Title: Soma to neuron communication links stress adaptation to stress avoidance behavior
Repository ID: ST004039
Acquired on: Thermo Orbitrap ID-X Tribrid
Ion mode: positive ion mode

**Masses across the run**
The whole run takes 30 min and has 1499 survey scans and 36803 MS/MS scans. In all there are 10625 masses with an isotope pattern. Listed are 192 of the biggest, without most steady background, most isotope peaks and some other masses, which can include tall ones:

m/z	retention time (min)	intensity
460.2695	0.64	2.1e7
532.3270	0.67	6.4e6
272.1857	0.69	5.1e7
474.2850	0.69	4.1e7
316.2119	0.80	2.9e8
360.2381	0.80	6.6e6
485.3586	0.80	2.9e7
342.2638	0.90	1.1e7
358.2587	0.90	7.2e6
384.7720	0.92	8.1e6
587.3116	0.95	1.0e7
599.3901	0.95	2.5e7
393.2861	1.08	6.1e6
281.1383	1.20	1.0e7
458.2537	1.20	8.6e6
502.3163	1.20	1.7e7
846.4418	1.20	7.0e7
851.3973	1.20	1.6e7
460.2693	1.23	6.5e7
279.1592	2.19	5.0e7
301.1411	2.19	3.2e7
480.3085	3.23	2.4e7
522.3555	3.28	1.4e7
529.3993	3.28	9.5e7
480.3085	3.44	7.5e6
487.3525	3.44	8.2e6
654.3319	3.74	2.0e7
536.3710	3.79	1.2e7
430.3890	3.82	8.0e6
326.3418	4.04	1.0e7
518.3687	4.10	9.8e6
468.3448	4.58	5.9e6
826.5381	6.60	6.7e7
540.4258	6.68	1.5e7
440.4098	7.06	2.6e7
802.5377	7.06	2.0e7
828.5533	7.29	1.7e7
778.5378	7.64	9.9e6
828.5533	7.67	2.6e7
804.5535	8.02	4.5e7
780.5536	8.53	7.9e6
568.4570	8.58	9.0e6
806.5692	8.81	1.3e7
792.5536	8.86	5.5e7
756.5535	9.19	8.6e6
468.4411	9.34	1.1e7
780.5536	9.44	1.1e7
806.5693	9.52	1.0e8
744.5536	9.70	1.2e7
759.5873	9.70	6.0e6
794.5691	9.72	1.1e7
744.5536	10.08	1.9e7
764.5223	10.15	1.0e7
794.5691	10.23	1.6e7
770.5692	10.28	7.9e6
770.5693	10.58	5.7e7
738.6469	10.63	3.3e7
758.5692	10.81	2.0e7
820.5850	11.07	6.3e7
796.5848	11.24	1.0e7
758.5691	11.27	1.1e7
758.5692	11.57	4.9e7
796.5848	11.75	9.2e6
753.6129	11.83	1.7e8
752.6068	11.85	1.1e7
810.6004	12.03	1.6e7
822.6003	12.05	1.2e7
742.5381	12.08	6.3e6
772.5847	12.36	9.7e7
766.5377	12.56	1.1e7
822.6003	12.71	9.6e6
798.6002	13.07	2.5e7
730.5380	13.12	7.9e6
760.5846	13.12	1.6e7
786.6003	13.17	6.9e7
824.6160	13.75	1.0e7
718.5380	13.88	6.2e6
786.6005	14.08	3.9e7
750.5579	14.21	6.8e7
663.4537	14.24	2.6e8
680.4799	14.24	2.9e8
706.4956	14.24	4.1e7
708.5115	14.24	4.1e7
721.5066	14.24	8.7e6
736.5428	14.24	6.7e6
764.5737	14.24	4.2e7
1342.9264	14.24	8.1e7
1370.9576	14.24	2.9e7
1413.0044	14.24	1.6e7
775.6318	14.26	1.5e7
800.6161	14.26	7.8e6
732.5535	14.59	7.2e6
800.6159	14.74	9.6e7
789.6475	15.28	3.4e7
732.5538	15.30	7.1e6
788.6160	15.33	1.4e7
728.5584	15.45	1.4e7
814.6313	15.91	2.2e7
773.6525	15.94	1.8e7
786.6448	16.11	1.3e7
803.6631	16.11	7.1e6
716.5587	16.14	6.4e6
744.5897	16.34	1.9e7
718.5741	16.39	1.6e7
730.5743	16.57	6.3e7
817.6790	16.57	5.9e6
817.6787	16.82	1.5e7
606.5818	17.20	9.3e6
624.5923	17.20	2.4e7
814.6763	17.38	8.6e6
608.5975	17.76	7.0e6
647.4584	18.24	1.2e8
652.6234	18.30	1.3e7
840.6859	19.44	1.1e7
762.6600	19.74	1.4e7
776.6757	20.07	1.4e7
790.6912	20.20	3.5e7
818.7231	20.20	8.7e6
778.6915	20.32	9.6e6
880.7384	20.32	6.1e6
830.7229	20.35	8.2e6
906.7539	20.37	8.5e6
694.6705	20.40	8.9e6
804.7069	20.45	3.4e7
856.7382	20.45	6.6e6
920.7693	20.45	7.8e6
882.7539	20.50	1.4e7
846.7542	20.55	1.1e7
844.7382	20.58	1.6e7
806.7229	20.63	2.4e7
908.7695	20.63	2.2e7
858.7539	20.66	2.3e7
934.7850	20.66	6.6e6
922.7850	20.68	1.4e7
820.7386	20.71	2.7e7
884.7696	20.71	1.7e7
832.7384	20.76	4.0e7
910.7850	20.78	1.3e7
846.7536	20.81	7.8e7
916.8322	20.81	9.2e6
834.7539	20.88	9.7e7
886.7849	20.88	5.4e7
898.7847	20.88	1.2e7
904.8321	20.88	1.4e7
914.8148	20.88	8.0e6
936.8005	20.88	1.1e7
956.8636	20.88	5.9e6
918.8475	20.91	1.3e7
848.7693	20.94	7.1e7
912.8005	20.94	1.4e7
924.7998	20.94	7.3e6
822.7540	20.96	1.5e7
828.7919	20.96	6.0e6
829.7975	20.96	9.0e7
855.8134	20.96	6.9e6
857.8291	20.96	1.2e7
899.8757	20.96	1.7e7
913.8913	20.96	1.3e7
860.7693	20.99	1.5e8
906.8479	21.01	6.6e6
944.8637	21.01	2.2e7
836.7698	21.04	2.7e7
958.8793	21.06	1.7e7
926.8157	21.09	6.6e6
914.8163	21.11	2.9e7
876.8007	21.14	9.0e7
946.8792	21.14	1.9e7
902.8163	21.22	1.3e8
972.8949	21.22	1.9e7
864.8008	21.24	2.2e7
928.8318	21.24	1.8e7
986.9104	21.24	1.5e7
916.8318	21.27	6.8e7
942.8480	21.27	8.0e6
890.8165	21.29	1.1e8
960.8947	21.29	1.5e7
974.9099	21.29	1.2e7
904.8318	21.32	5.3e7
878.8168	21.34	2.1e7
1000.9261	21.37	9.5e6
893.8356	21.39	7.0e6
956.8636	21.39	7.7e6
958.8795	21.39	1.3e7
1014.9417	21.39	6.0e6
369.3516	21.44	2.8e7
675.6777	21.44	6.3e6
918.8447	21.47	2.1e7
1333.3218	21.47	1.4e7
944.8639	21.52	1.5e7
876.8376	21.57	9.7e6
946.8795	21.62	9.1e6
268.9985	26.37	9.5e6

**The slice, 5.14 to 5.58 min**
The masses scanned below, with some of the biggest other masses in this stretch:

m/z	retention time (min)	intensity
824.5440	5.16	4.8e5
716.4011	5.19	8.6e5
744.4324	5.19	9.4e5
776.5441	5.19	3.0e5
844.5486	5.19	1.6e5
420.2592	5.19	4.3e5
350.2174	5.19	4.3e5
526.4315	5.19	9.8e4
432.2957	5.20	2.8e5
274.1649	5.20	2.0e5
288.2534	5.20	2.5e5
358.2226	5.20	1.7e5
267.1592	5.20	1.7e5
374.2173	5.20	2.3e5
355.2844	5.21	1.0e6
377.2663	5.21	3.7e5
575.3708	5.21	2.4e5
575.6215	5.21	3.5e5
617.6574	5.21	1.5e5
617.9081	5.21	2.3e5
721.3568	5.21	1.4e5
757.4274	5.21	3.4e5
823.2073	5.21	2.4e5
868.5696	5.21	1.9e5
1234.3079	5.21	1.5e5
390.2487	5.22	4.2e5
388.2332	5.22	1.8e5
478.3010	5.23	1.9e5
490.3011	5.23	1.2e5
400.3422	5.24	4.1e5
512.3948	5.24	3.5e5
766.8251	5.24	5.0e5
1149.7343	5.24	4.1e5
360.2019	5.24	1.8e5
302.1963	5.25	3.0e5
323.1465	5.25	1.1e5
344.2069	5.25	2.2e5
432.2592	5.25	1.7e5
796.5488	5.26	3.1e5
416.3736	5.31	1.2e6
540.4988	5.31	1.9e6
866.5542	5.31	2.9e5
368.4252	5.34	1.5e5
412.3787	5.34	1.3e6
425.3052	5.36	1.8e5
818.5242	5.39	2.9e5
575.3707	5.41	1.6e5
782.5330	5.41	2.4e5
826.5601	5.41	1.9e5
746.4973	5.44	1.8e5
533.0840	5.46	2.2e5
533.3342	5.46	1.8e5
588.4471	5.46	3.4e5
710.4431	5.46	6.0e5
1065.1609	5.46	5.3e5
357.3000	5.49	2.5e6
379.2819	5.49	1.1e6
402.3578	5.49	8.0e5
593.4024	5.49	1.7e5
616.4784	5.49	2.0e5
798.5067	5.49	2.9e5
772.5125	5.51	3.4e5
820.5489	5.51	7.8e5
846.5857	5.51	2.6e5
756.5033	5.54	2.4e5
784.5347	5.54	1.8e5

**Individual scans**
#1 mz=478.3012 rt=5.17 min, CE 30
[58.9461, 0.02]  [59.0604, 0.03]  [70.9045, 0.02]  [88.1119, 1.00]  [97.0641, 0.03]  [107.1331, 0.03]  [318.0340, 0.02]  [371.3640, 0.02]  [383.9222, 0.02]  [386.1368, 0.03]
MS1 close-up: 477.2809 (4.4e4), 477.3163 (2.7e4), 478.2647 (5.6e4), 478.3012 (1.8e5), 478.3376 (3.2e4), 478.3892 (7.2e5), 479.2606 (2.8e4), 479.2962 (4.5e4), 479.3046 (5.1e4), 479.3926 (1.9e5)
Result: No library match. Candidate ion formulas, none certain: C23H44NO9+ 0.36. Fragments with one fitting formula: 88.1119 C5H14N+. The spectrum may be mixed.

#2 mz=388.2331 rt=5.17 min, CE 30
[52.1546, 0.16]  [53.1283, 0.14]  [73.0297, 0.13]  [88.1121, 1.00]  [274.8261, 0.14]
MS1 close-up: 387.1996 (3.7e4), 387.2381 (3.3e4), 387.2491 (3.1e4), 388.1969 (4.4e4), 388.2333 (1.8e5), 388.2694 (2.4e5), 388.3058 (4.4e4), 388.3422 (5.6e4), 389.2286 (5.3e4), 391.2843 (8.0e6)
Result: Best ion formula, uncertain: C19H34NO7+. A better scan would help confirm this. The spectrum may be mixed.
Assigned peaks:
  88.1121 C5H14N+

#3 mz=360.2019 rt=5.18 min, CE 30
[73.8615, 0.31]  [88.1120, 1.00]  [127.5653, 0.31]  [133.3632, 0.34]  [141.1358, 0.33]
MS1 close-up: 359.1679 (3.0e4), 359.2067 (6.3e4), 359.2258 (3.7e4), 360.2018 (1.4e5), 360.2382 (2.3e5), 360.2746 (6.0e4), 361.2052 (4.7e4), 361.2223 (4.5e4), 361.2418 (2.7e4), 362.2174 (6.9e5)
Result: Best ion formula, uncertain: C17H30NO7+. A better scan would help confirm this. Some main peaks are unassigned, so the spectrum may be mixed. The spectrum may be mixed.

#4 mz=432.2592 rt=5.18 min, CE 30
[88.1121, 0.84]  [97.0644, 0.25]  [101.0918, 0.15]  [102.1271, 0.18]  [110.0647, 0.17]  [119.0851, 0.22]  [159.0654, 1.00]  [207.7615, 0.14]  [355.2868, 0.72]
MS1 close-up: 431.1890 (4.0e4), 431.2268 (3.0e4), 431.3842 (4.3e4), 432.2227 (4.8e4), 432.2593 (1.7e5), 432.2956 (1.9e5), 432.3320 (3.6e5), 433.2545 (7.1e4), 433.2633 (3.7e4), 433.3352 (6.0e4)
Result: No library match. Formula: undetermined. Fragments with one fitting formula: 159.0654 C7H11O4+, 119.0851 C9H11+, 97.0644 C6H9O+, 88.1121 C5H14N+. The spectrum may be mixed.

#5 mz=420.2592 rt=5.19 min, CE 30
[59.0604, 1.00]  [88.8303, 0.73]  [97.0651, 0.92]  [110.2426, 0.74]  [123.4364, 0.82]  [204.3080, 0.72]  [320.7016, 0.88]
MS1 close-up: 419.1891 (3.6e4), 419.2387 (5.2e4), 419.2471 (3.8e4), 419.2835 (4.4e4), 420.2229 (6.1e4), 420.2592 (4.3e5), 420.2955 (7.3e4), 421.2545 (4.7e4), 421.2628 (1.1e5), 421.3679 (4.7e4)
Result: Best ion formula, uncertain: C20H38NO8+. A better scan would help confirm this. Some main peaks are unassigned, so the spectrum may be mixed.

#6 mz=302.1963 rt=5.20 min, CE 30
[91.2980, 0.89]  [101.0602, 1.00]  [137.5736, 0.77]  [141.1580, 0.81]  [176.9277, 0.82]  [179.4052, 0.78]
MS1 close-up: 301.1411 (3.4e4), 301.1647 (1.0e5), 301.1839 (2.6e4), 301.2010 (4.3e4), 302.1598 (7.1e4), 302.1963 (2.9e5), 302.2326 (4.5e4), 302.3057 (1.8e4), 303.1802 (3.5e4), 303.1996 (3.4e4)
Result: Best ion formula, uncertain: C15H28NO5+. Some main peaks are unassigned, so the spectrum may be mixed.

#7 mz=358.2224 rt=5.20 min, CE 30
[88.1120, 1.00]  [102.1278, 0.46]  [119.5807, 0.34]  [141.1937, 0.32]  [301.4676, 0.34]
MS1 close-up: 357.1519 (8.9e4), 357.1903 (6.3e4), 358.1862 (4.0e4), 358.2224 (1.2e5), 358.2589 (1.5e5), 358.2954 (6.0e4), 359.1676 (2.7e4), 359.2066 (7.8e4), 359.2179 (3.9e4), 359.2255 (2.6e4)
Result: Best ion formula, uncertain: C18H32NO6+. A better scan would help confirm this. The spectrum may be mixed.
Assigned peaks:
  102.1278 C6H16N+
  88.1120 C5H14N+

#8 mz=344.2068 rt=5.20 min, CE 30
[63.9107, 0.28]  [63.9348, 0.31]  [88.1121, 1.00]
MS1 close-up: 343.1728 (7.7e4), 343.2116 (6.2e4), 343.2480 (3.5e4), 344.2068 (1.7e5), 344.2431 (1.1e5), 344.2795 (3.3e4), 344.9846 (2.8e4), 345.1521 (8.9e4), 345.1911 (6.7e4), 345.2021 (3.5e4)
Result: Best ion formula, uncertain: C17H30NO6+. This ion alone may not settle the call. The spectrum may be mixed.
Assigned peaks:
  88.1121 C5H14N+

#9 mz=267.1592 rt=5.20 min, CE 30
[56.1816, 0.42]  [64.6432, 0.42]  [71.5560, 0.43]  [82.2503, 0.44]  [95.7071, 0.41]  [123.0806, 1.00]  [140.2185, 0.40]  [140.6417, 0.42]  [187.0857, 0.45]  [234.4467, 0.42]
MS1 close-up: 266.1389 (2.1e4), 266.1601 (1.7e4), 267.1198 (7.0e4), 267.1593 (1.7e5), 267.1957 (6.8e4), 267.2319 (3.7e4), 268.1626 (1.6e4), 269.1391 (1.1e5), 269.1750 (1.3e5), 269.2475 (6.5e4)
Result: The ion is C15H23O4+. A better scan would help confirm this. Some main peaks are unassigned, so the spectrum may be mixed. The spectrum may be mixed.

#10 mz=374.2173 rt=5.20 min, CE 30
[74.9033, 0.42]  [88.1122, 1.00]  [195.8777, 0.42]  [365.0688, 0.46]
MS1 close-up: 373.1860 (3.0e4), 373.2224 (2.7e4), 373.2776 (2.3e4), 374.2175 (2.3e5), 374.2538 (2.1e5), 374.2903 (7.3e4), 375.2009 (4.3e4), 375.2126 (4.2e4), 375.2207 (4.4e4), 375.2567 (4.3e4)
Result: Best ion formula, uncertain: C18H32NO7+. A better scan would help confirm this. Some main peaks are unassigned, so the spectrum may be mixed. The spectrum may be mixed.

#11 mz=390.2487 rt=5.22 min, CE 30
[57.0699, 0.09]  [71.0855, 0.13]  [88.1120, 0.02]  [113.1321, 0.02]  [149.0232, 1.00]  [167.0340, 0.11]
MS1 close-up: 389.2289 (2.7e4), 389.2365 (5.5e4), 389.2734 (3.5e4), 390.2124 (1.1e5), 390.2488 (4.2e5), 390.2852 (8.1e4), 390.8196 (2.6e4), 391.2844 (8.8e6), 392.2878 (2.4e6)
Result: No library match. Formula: undetermined. Fragments with one fitting formula: 71.0855 C5H11+, 57.0699 C4H9+.

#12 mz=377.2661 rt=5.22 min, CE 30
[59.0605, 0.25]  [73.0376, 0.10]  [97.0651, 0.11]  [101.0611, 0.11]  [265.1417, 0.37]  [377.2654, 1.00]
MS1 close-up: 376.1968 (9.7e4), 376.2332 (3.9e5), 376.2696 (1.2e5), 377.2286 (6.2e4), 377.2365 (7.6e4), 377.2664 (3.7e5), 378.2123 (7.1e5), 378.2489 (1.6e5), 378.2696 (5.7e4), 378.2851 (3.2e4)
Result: The ion is C21H38NaO4+. This ion alone may not settle the call.

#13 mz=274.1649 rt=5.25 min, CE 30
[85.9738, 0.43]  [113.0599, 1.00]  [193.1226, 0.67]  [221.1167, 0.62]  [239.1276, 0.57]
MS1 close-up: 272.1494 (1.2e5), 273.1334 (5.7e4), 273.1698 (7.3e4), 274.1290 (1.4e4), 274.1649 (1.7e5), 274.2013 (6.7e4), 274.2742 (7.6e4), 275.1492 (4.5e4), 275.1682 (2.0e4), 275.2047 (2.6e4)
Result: The ion is C13H24NO5+.
Assigned peaks:
  239.1276 C13H19O4+ loss of H2O + NH3
  221.1167 C13H17O3+ loss of 2 H2O + NH3
  193.1226 C12H17O2+
  113.0599 C6H9O2+ loss of C7H15NO3

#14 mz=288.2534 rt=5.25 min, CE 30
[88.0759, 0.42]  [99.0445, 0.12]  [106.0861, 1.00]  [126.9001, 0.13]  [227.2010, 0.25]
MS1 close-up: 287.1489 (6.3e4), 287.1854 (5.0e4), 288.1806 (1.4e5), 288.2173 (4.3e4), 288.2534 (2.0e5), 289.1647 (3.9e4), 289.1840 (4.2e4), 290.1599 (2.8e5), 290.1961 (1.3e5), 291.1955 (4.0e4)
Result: Lauryl diethanolamide, CCCCCCCCCCCC(=O)N(CCO)CCO or a close isomer (C16H33NO3, [M+H]+).
Assigned peaks:
  227.2010 C14H27O2+ loss of C2H7NO
  106.0861 C4H12NO2+ loss of C12H22O
  99.0445 C5H7O2+
  88.0759 C4H10NO+
Possible structures for C16H33NO3 [M+H]+ (probability):
  Lauryl diethanolamide, CCCCCCCCCCCC(=O)N(CCO)CCO, p=16%
  none of these, p=84%

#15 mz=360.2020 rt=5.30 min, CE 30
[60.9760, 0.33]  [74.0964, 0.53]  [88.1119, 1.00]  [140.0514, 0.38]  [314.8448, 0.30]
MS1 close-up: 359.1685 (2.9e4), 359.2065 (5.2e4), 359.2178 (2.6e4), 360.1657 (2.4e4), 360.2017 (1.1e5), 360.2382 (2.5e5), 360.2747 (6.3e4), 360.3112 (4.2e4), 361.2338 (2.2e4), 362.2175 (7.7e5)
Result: Best ion formula, uncertain: C17H30NO7+. A better scan would help confirm this. The spectrum may be mixed.
Assigned peaks:
  88.1119 C5H14N+
  74.0964 C4H12N+

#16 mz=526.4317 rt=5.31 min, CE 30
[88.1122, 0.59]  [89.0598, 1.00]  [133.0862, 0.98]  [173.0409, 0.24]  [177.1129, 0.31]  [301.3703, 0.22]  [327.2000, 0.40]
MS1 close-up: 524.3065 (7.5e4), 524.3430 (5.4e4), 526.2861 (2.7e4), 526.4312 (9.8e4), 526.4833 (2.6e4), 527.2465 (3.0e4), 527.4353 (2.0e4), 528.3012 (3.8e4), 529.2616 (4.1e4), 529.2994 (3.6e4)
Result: The ion is C27H60NO8+. Likely class: Organooxygen compounds.
Assigned peaks:
  327.2000 C14H31O8+ loss of C13H29N

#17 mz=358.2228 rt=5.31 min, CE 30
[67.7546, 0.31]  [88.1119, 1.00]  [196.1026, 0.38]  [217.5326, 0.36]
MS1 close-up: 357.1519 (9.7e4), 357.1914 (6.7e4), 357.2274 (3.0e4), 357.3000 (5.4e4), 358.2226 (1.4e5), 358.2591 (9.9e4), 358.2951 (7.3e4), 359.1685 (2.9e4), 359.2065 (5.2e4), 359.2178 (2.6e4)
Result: Best ion formula, uncertain: C18H32NO6+. This ion alone may not settle the call. Some main peaks are unassigned, so the spectrum may be mixed. The spectrum may be mixed.

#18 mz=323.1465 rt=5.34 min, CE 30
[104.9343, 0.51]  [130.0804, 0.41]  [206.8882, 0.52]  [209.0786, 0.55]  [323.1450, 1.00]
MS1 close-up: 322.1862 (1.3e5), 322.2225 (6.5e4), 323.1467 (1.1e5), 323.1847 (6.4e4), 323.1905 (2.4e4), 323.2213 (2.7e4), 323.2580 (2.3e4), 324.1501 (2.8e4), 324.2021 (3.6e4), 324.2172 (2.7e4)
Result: Best ion formula, uncertain: C15H24NaO6+. This ion alone may not settle the call. The spectrum may be mixed.

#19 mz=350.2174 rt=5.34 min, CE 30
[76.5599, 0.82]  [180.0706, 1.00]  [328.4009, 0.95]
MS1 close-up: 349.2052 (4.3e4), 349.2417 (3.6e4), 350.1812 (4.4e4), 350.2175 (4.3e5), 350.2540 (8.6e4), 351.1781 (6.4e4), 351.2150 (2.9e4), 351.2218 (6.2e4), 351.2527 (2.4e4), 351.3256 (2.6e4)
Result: Best ion formula, uncertain: C16H32NO7+. This ion alone may not settle the call. Some main peaks are unassigned, so the spectrum may be mixed.

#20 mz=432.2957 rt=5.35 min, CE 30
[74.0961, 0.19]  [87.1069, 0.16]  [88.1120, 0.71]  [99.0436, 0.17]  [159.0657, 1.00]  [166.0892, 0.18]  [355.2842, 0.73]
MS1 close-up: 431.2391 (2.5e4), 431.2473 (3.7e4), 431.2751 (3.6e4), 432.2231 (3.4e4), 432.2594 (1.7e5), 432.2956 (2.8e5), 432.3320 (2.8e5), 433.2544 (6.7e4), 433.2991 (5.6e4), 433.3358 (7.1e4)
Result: Best ion formula, uncertain: C22H42NO7+. A better scan would help confirm this. The spectrum may be mixed.
Assigned peaks:
  355.2842 C21H39O4+ loss of CH3NO3
  159.0657 C7H11O4+
  99.0436 C5H7O2+
  88.1120 C5H14N+
  74.0961 C4H12N+

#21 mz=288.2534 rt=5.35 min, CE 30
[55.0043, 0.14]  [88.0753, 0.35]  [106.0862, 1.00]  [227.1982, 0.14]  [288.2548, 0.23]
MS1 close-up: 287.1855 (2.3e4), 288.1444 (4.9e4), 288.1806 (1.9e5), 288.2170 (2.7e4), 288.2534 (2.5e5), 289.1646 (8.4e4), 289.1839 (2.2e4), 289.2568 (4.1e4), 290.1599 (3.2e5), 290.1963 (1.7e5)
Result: Lauryl diethanolamide, CCCCCCCCCCCC(=O)N(CCO)CCO or a close isomer (C16H33NO3, [M+H]+).
Assigned peaks:
  288.2548 C16H34NO3+ precursor
  106.0862 C4H12NO2+ loss of C12H22O
  88.0753 C4H10NO+
Possible structures for C16H33NO3 [M+H]+ (probability):
  Lauryl diethanolamide, CCCCCCCCCCCC(=O)N(CCO)CCO, p=16%
  none of these, p=84%

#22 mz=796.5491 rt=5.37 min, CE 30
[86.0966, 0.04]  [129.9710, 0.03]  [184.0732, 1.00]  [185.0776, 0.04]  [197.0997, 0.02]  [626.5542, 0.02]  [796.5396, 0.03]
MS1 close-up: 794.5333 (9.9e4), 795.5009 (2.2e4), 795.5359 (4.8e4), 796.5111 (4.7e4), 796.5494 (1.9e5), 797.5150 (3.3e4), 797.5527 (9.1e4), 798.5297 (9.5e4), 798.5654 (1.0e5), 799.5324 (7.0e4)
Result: Ion C44H79NO9P+, likely [M+H]+ of C44H78NO9P; structure open.
Assigned peaks:
  796.5396 C44H79NO9P+ precursor
  184.0732 C5H15NO4P+

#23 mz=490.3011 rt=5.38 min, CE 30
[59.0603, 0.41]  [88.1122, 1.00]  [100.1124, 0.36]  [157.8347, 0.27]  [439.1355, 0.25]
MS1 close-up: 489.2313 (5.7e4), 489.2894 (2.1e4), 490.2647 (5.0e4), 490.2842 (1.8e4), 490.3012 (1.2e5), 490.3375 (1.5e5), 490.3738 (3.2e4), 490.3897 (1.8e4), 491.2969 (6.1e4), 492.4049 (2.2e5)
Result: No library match. Formula: undetermined. Fragments with one fitting formula: 88.1122 C5H14N+, 59.0603 C2H7N2+. The spectrum may be mixed.

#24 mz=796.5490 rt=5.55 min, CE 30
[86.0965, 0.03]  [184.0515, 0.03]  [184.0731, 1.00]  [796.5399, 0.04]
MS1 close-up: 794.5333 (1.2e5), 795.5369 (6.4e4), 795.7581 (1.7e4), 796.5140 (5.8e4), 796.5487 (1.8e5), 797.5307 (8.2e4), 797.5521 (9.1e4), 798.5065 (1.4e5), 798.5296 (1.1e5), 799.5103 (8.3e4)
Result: Ion C44H79NO9P+, likely [M+H]+ of C44H78NO9P; structure open.
Assigned peaks:
  796.5399 C44H79NO9P+ precursor
  184.0731 C5H15NO4P+

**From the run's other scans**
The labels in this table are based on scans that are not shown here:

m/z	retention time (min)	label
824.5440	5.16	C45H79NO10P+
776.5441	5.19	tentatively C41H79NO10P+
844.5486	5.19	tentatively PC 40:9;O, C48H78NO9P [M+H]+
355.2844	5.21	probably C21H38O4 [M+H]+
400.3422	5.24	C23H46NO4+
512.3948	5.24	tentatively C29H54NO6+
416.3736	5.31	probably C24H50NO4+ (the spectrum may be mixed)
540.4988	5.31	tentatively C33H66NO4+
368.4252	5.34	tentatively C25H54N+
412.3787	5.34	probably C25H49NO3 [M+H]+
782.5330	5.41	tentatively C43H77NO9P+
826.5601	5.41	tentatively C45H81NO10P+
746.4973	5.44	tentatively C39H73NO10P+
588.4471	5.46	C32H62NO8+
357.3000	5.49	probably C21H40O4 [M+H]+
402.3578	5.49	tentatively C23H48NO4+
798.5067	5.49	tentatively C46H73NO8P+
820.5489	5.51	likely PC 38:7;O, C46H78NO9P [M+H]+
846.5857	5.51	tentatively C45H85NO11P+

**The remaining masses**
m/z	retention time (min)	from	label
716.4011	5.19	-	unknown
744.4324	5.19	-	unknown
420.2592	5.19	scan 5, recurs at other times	tentatively C20H38NO8+ (the spectrum may be mixed) (perhaps background, or a peak's tail)
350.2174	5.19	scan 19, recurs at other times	tentatively C16H32NO7+ (the spectrum may be mixed) (perhaps background, or a peak's tail)
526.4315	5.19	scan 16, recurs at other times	C27H60NO8+ (perhaps background, or a peak's tail)
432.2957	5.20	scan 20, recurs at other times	tentatively C22H42NO7+ (the spectrum may be mixed) (perhaps background, or a peak's tail)
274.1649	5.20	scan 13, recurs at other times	C13H24NO5+ (perhaps background, or a peak's tail)
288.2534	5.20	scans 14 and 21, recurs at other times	Lauryl diethanolamide or an isomer, C16H33NO3 [M+H]+, usually a lab contaminant (perhaps background, or a peak's tail)
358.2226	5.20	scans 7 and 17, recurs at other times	tentatively C18H32NO6+ (the spectrum may be mixed) (perhaps background, or a peak's tail)
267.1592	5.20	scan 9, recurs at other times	probably C15H23O4+ (the spectrum may be mixed) (perhaps background, or a peak's tail)
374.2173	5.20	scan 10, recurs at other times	tentatively C18H32NO7+ (the spectrum may be mixed) (perhaps background, or a peak's tail)
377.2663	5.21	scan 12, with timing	probably [M+Na]+ of the molecule that gives 355.2844 (C21H38O4)
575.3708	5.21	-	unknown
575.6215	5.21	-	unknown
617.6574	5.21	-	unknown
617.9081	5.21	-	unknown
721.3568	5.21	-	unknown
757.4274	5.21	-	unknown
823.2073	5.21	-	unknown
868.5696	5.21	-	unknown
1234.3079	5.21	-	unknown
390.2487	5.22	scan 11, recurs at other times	unknown (perhaps background, or a peak's tail)
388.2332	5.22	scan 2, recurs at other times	tentatively C19H34NO7+ (the spectrum may be mixed) (perhaps background, or a peak's tail)
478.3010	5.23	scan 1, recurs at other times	unknown (perhaps background, or a peak's tail)
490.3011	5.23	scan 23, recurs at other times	unknown (perhaps background, or a peak's tail)
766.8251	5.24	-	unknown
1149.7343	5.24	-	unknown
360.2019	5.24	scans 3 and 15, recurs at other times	tentatively C17H30NO7+ (the spectrum may be mixed) (perhaps background, or a peak's tail)
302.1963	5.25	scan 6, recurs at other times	tentatively C15H28NO5+ (the spectrum may be mixed) (perhaps background, or a peak's tail)
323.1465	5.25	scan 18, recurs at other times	tentatively C15H24NaO6+ (the spectrum may be mixed) (perhaps background, or a peak's tail)
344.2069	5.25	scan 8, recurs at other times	tentatively C17H30NO6+ (the spectrum may be mixed) (perhaps background, or a peak's tail)
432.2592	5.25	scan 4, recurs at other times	unknown (perhaps background, or a peak's tail)
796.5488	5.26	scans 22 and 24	probably C44H78NO9P [M+H]+
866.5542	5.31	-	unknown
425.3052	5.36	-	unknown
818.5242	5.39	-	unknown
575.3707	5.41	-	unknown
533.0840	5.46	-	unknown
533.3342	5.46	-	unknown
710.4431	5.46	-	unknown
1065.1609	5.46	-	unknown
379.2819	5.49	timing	probably [M+Na]+ of the molecule that gives 357.3000 (C21H40O4)
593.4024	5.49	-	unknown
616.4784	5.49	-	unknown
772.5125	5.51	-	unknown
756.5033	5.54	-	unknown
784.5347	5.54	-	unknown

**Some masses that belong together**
- At 5.21 min, 2 masses probably come from one molecule, C21H38O4: 355.2844 [M+H]+ and 377.2663 [M+Na]+.
- At 5.49 min, 2 masses probably come from one molecule, C21H40O4: 357.3000 [M+H]+ and 379.2819 [M+Na]+.